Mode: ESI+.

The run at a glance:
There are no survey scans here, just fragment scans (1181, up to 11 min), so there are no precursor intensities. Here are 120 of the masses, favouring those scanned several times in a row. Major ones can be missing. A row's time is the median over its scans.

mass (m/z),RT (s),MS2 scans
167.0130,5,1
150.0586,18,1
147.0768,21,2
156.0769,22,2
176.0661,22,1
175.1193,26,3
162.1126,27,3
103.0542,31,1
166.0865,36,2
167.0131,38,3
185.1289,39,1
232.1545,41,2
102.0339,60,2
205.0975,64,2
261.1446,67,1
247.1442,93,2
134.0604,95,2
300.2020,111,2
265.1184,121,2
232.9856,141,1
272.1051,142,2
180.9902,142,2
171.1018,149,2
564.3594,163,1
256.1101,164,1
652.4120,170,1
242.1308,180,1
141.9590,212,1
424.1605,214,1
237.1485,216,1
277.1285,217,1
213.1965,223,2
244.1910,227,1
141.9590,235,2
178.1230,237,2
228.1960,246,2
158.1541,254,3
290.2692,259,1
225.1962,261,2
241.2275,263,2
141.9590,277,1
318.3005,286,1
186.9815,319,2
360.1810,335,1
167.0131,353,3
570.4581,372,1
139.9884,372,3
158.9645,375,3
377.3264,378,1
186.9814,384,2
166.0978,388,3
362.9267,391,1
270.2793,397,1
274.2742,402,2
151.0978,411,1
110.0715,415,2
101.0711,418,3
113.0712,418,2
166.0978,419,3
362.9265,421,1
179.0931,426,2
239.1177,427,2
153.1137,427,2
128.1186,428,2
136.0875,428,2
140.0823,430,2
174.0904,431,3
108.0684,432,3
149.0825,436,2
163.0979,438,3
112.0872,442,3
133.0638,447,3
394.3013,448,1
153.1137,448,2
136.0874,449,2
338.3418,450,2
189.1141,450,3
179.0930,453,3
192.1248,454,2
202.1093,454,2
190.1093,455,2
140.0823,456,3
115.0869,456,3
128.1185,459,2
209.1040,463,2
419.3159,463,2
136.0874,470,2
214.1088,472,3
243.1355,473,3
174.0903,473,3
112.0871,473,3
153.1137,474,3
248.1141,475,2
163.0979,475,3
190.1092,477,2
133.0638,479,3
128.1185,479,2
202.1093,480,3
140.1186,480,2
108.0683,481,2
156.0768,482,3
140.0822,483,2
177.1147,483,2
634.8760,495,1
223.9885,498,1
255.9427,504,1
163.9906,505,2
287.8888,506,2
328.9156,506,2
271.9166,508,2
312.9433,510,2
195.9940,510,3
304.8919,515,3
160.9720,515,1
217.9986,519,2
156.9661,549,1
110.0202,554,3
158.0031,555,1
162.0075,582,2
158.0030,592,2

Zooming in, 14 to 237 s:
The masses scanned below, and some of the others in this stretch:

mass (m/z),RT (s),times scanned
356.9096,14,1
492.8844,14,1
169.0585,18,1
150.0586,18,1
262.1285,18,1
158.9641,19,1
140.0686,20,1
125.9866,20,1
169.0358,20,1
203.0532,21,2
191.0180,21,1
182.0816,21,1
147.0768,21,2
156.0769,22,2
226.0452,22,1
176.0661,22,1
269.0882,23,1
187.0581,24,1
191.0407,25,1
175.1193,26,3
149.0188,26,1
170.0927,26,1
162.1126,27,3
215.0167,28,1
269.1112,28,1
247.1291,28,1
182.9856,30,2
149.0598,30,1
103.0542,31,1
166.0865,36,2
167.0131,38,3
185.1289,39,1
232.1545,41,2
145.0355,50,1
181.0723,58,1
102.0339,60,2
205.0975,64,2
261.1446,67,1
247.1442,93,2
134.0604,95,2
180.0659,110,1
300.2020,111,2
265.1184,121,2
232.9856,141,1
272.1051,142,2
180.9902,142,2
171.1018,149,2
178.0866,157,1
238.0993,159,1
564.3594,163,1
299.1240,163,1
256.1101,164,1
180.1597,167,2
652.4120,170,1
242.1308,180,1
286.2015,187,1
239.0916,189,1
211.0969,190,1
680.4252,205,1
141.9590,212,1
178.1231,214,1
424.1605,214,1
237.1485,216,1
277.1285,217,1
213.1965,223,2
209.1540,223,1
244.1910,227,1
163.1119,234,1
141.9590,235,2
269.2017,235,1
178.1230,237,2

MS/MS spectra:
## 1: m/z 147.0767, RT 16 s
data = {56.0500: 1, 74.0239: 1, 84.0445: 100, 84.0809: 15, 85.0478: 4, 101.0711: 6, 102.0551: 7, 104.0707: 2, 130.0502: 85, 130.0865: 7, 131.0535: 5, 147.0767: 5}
Putatively Glutamine (C5H10N2O3, [M+H]+): NC(=O)CCC(N)C(=O)O. Belongs to Organic acids and derivatives / Carboxylic acids and derivatives.
Fragment ions:
56.0500 C3H6N+
84.0445 C4H6NO+
101.0711 C4H9N2O+
102.0551 C4H8NO2+
130.0502 C5H8NO3+
147.0767 C5H11N2O3+ (precursor)

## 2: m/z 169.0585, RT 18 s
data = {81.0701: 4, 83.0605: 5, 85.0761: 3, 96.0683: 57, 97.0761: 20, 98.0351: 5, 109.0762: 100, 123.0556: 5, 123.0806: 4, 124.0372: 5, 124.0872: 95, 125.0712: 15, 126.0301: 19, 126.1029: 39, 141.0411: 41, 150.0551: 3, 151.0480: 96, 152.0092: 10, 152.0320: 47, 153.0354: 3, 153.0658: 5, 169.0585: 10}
Comes out with scan 1, and together they fit one molecule, C5H10N2O3, as [M+H]+ there and [M+Na]+ here. So this ion is probably C5H10N2NaO3+.

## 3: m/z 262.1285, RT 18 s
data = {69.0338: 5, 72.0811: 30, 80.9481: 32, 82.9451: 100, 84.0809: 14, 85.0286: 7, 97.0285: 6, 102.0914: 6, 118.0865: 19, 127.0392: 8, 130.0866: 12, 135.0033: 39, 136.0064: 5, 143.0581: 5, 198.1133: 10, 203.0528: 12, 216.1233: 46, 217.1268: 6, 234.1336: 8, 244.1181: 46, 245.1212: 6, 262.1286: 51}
Best ion formula, uncertain: C11H20NO6+.

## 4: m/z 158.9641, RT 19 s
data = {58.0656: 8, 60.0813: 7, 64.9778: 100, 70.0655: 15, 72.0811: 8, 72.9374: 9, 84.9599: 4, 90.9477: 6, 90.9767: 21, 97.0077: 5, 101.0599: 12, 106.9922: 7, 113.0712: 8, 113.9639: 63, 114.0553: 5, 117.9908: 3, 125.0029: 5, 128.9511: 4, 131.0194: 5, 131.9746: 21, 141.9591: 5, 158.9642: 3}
Likely salt cluster ion. A better scan would help confirm this. (p = 0.78)

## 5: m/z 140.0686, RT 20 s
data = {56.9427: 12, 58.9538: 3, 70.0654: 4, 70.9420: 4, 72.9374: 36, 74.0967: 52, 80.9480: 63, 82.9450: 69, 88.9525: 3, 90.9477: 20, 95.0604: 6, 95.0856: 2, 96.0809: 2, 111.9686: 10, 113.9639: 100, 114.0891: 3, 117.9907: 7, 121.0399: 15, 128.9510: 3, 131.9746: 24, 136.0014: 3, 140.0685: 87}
Likely inorganic or metal-containing ion. A better scan would help confirm this. (p = 0.78)

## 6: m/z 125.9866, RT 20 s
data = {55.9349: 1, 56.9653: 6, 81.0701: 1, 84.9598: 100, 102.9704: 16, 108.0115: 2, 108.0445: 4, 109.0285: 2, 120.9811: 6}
Probably not a sample metabolite as such: calcium adduct ion, CaC3H4NO2+. (p = 0.65)

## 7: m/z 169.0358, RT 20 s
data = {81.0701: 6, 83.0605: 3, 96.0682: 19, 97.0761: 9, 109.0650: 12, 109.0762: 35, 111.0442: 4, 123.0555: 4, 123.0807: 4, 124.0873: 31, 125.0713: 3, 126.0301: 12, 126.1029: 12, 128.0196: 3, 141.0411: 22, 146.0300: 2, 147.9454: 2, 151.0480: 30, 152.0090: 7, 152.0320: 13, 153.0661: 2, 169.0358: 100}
Ion formula C5H5N4O3+; adduct and structure open.

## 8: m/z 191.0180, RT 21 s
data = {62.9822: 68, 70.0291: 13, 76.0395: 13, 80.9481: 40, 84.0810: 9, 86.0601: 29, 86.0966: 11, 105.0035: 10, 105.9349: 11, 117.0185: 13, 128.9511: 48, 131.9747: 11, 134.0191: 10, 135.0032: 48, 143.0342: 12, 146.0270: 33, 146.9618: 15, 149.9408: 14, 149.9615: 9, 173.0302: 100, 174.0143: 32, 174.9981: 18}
Ion formula C5H4N4NaO3+; adduct and structure open. This ion alone may not settle the call.

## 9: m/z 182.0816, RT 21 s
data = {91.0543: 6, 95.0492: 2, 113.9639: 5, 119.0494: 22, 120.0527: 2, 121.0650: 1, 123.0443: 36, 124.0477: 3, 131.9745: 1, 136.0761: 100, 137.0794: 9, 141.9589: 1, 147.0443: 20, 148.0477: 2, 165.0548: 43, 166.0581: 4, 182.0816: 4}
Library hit: Tyrosine; C9H11NO3; [M+H]+; NC(Cc1ccc(O)cc1)C(=O)O.
Fragment ions:
91.0543 C7H7+
95.0492 C6H7O+
119.0494 C8H7O+
121.0650 C8H9O+
123.0443 C7H7O2+
136.0761 C8H10NO+
147.0443 C9H7O2+
165.0548 C9H9O3+
182.0816 C9H12NO3+ (precursor)

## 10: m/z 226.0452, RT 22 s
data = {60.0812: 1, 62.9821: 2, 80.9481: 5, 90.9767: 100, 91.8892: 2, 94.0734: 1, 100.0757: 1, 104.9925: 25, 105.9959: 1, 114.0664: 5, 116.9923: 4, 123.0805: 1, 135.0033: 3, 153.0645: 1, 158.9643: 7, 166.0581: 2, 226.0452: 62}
Elutes with scan 9, and the two masses fit one molecule, C9H11NO3, as [M+H]+ there and [M+2Na-H]+ here. Without that clue: Likely inorganic or metal-containing ion. (p = 0.80)

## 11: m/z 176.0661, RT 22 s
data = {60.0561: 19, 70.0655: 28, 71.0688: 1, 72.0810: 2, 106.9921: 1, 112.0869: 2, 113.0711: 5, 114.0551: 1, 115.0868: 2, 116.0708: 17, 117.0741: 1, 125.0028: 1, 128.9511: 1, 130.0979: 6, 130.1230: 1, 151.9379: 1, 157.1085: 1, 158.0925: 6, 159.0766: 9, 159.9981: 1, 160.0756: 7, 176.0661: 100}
Best ion formula, uncertain: C5H10N3O4+. A better scan would help confirm this.

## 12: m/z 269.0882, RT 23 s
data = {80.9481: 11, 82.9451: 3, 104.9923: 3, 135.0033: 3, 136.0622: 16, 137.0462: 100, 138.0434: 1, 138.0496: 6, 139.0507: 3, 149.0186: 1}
[M+H]+ of C10H12N4O5, probably Inosine, O=c1nc[nH]c2c1ncn2C1OC(CO)C(O)C1O. (p = 0.89).
Possible structures for C10H12N4O5 [M+H]+ (probability):
Inosine, O=c1nc[nH]c2c1ncn2C1OC(CO)C(O)C1O, p=0.89
something else, p=0.11
Fragment ions:
137.0462 C5H5N4O+

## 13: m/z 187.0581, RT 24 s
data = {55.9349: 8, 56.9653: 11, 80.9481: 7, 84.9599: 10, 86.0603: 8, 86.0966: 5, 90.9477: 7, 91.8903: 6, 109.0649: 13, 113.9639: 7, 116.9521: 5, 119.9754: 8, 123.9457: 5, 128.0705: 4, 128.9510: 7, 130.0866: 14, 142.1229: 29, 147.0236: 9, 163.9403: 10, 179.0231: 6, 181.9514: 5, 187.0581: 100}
No confident match or formula.

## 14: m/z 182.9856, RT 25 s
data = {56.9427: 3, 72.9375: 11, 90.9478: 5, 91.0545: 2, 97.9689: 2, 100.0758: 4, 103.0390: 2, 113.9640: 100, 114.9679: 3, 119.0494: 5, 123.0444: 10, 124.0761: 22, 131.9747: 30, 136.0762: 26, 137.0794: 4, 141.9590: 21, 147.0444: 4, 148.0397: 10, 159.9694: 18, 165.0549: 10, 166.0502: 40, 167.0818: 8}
Probably not a sample metabolite as such: iron adduct ion, FeC5H7N2O2+. (p = 0.77)

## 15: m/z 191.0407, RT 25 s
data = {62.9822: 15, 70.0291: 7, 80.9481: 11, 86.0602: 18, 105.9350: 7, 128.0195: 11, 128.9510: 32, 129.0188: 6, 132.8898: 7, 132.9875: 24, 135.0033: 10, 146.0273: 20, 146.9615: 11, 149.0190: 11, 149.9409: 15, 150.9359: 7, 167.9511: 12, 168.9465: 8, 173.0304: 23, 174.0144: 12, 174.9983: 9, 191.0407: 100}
Comes out with scan 1, and the two masses fit one molecule, C5H10N2O3, as [M+H]+ there and [M+2Na-H]+ here. Without that clue: Mass differences fit NH3 to 174.0144, H2O to 173.0304.

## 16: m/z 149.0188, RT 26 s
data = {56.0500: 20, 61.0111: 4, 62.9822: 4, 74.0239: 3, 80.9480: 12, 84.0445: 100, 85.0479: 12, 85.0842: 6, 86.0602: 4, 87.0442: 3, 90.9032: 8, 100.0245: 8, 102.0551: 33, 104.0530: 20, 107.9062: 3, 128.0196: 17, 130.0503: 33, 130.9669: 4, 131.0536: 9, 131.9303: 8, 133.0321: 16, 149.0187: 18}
Not annotated.

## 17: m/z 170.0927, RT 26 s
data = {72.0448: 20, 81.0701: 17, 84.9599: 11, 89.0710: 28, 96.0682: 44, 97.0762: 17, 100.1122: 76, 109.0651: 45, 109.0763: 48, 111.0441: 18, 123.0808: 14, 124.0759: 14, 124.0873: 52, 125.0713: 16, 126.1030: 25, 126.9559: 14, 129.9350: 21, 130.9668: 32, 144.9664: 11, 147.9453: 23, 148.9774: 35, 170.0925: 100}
Likely formula C7H11N3O2 ([M+H]+, ion C7H12N3O2+).

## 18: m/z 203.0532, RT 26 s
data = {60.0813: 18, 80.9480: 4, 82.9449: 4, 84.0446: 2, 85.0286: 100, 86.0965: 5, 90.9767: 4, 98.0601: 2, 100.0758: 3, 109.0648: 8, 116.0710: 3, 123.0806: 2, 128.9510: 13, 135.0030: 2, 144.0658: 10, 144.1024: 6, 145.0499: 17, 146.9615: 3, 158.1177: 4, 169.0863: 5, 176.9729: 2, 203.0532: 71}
Best ion formula, uncertain: C6H12NaO6+. (p = 0.52).
Fragment ions:
85.0286 C4H5O2+
145.0499 C6H9O4+
203.0532 C6H12NaO6+ (precursor)

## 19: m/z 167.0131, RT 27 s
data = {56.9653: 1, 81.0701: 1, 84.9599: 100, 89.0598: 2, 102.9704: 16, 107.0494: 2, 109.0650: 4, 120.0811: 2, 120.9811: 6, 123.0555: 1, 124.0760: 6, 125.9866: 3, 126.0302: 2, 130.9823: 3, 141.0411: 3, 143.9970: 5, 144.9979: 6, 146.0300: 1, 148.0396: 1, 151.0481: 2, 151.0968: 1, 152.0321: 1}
Likely inorganic or metal-containing ion. (p = 0.80)

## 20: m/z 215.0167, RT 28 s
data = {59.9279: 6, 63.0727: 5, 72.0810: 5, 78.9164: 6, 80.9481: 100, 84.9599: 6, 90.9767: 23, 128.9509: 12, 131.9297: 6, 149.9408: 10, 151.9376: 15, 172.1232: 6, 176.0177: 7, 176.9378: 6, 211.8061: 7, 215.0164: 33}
Likely inorganic or metal-containing ion. (p = 0.80)

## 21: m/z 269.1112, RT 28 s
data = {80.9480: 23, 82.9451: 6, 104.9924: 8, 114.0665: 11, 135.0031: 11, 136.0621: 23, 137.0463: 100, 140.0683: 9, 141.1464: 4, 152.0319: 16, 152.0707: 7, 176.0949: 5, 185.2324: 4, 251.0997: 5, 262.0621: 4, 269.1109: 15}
Best ion formula, uncertain: C10H18N2NaO5+.

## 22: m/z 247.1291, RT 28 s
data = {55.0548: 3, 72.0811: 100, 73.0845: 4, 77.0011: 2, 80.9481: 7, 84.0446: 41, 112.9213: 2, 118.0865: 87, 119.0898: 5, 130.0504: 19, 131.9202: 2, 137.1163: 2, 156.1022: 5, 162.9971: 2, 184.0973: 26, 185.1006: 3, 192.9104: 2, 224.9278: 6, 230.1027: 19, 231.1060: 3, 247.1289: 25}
[M+H]+ of C10H18N2O5, probably gamma-glutamylvaline, CC(C)C(NC(=O)CCC(N)C(=O)O)C(=O)O. (p = 0.70). Likely class: Carboxylic acids and derivatives.
Possible structures for C10H18N2O5 [M+H]+ (probability):
gamma-glutamylvaline, CC(C)C(NC(=O)CCC(N)C(=O)O)C(=O)O, p=0.70
2-amino-5-[[(1S)-1-carboxybutyl]amino]-5-oxopentanoic acid, CCCC(NC(=O)CCC(N)C(=O)O)C(=O)O, p=0.04
something else, p=0.26
Fragment ions:
72.0811 C4H10N+ valine immonium
84.0446 C4H6NO+
118.0865 C5H12NO2+
130.0504 C5H8NO3+
156.1022 C8H14NO2+
184.0973 C9H14NO3+
230.1027 C10H16NO5+
247.1289 C10H19N2O5+ (precursor)

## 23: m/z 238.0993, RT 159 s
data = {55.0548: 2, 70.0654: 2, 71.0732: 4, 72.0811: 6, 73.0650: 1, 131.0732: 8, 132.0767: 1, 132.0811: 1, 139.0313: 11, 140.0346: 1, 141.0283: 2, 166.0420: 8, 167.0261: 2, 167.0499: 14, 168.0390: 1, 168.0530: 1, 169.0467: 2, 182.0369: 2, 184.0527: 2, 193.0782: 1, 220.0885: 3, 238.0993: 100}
Tentatively Radafaxine, CC1NC(C)(C)COC1(O)c1cccc(Cl)c1 (C13H18ClNO2, [M+H-H2O]+). (p = 0.67). Likely class: Oxazinanes.
Possible structures for C13H18ClNO2 [M+H-H2O]+ (probability):
Radafaxine, CC1NC(C)(C)COC1(O)c1cccc(Cl)c1, p=0.67
hydroxybupropion, CC(NC(C)(C)CO)C(=O)c1cccc(Cl)c1, p=0.23
something else, p=0.10
Fragment ions:
55.0548 C4H7+
70.0654 C4H8N+
72.0811 C4H10N+
73.0650 C4H9O+
131.0732 C9H9N+•
132.0811 C9H10N+
139.0313 C8H8Cl+
166.0420 C9H9ClN+
167.0261 C9H8ClO+
167.0499 C9H10ClN+•
182.0369 C9H9ClNO+
184.0527 C9H11ClNO+
193.0782 C12H14Cl+
220.0885 C13H15ClN+
238.0993 C13H17ClNO+ (precursor)

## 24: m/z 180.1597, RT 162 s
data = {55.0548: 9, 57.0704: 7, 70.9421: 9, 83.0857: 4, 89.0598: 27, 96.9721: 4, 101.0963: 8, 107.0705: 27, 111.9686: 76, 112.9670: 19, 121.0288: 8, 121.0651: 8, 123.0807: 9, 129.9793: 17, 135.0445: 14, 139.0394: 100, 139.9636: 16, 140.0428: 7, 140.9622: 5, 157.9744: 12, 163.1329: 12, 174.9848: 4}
Best ion formula, uncertain: C8H22NO3+. Much of the strong signal is not assigned to this ion.

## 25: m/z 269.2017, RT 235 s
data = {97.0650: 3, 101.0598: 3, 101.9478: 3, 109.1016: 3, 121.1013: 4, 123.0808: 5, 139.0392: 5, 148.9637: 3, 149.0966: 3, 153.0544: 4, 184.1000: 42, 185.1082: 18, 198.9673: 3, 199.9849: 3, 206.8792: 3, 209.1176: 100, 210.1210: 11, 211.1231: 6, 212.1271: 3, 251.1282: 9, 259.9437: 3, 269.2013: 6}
Ion formula C18H25N2+; adduct and structure open. Much of the strong signal is not assigned to this ion.

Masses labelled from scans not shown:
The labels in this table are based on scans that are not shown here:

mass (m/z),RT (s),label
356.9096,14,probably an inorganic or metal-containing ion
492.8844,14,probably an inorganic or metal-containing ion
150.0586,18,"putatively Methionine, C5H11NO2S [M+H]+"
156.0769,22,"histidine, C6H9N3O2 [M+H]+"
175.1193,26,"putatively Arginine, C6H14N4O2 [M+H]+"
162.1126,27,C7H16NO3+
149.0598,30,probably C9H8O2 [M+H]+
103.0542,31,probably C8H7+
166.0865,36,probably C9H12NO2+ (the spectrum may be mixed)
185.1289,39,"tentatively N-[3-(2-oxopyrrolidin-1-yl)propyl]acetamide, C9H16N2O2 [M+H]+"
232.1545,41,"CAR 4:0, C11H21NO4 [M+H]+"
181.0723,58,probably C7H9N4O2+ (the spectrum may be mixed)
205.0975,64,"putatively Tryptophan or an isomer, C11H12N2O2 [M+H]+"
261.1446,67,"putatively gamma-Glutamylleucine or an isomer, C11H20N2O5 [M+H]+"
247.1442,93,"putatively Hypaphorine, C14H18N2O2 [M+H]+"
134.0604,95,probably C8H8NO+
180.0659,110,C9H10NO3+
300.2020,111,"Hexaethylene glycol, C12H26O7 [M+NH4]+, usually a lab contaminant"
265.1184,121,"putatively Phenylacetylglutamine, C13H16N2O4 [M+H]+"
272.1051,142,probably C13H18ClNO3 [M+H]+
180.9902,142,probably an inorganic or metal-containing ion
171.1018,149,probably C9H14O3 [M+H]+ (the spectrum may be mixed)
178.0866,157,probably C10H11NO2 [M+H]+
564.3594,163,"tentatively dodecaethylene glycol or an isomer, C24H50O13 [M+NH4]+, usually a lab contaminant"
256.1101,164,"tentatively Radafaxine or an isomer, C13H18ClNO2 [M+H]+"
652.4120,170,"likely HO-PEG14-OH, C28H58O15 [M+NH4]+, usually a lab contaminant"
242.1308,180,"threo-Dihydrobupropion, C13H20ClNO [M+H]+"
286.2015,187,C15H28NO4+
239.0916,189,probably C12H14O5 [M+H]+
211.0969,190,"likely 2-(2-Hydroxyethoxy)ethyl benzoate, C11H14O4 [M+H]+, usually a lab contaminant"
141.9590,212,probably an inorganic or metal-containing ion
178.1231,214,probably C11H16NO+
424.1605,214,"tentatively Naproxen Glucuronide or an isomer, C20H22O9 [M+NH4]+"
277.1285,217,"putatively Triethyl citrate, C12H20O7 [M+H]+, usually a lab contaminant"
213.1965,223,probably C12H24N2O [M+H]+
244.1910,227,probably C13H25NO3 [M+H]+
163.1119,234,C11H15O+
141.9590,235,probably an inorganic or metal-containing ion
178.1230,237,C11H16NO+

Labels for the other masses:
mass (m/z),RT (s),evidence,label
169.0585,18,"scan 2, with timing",probably [M+Na]+ of the molecule that gives 147.0768 (putatively Glutamine)
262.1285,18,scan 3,tentatively C11H20NO6+
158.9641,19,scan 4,probably a salt cluster ion
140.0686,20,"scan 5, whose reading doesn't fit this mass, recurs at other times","not assigned (perhaps background, or a peak's tail)"
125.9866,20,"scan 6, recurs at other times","probably a calcium adduct ion (perhaps background, or a peak's tail)"
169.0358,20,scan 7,probably C5H5N4O3+
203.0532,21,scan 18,tentatively C6H12NaO6+
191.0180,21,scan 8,probably C5H4N4NaO3+
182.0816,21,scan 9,"putatively Tyrosine, C9H11NO3 [M+H]+"
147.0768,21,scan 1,"putatively Glutamine, C5H10N2O3 [M+H]+"
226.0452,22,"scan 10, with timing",probably [M+2Na-H]+ of the molecule that gives 182.0816 (putatively Tyrosine)
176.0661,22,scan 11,tentatively C5H10N3O4+
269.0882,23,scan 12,"likely Inosine, C10H12N4O5 [M+H]+"
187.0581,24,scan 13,not assigned
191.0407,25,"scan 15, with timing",probably [M+2Na-H]+ of the molecule that gives 147.0768 (putatively Glutamine)
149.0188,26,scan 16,not assigned
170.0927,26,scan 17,probably C7H11N3O2 [M+H]+
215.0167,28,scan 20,probably an inorganic or metal-containing ion
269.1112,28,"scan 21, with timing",probably [M+Na]+ of the molecule that gives 247.1291 (likely gamma-glutamylvaline)
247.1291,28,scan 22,"likely gamma-glutamylvaline, C10H18N2O5 [M+H]+"
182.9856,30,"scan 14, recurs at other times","probably an iron adduct ion (perhaps background, or a peak's tail)"
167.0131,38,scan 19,probably an inorganic or metal-containing ion
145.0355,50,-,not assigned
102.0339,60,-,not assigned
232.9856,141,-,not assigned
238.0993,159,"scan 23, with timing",probably [M+H-H2O]+ of the molecule that gives 256.1101 (tentatively Radafaxine or an isomer)
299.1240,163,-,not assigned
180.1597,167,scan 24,tentatively C8H22NO3+ (the spectrum may be mixed)
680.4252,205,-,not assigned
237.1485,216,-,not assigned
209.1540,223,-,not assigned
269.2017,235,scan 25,probably C18H25N2+ (the spectrum may be mixed)

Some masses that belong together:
- At 21 s, 2 masses probably come from one molecule, putatively Tyrosine (C9H11NO3): 182.0816 [M+H]+ and 226.0452 [M+2Na-H]+.
- At 21 s, 3 masses probably come from one molecule, putatively Glutamine (C5H10N2O3): 147.0768 [M+H]+, 169.0585 [M+Na]+ and 191.0407 [M+2Na-H]+.
- At 28 s, 2 masses probably come from one molecule, likely gamma-glutamylvaline (C10H18N2O5): 247.1291 [M+H]+ and 269.1112 [M+Na]+.
- At 164 s, 2 masses probably come from one molecule, tentatively Radafaxine or an isomer (C13H18ClNO2): 256.1101 [M+H]+ and 238.0993 [M+H-H2O]+.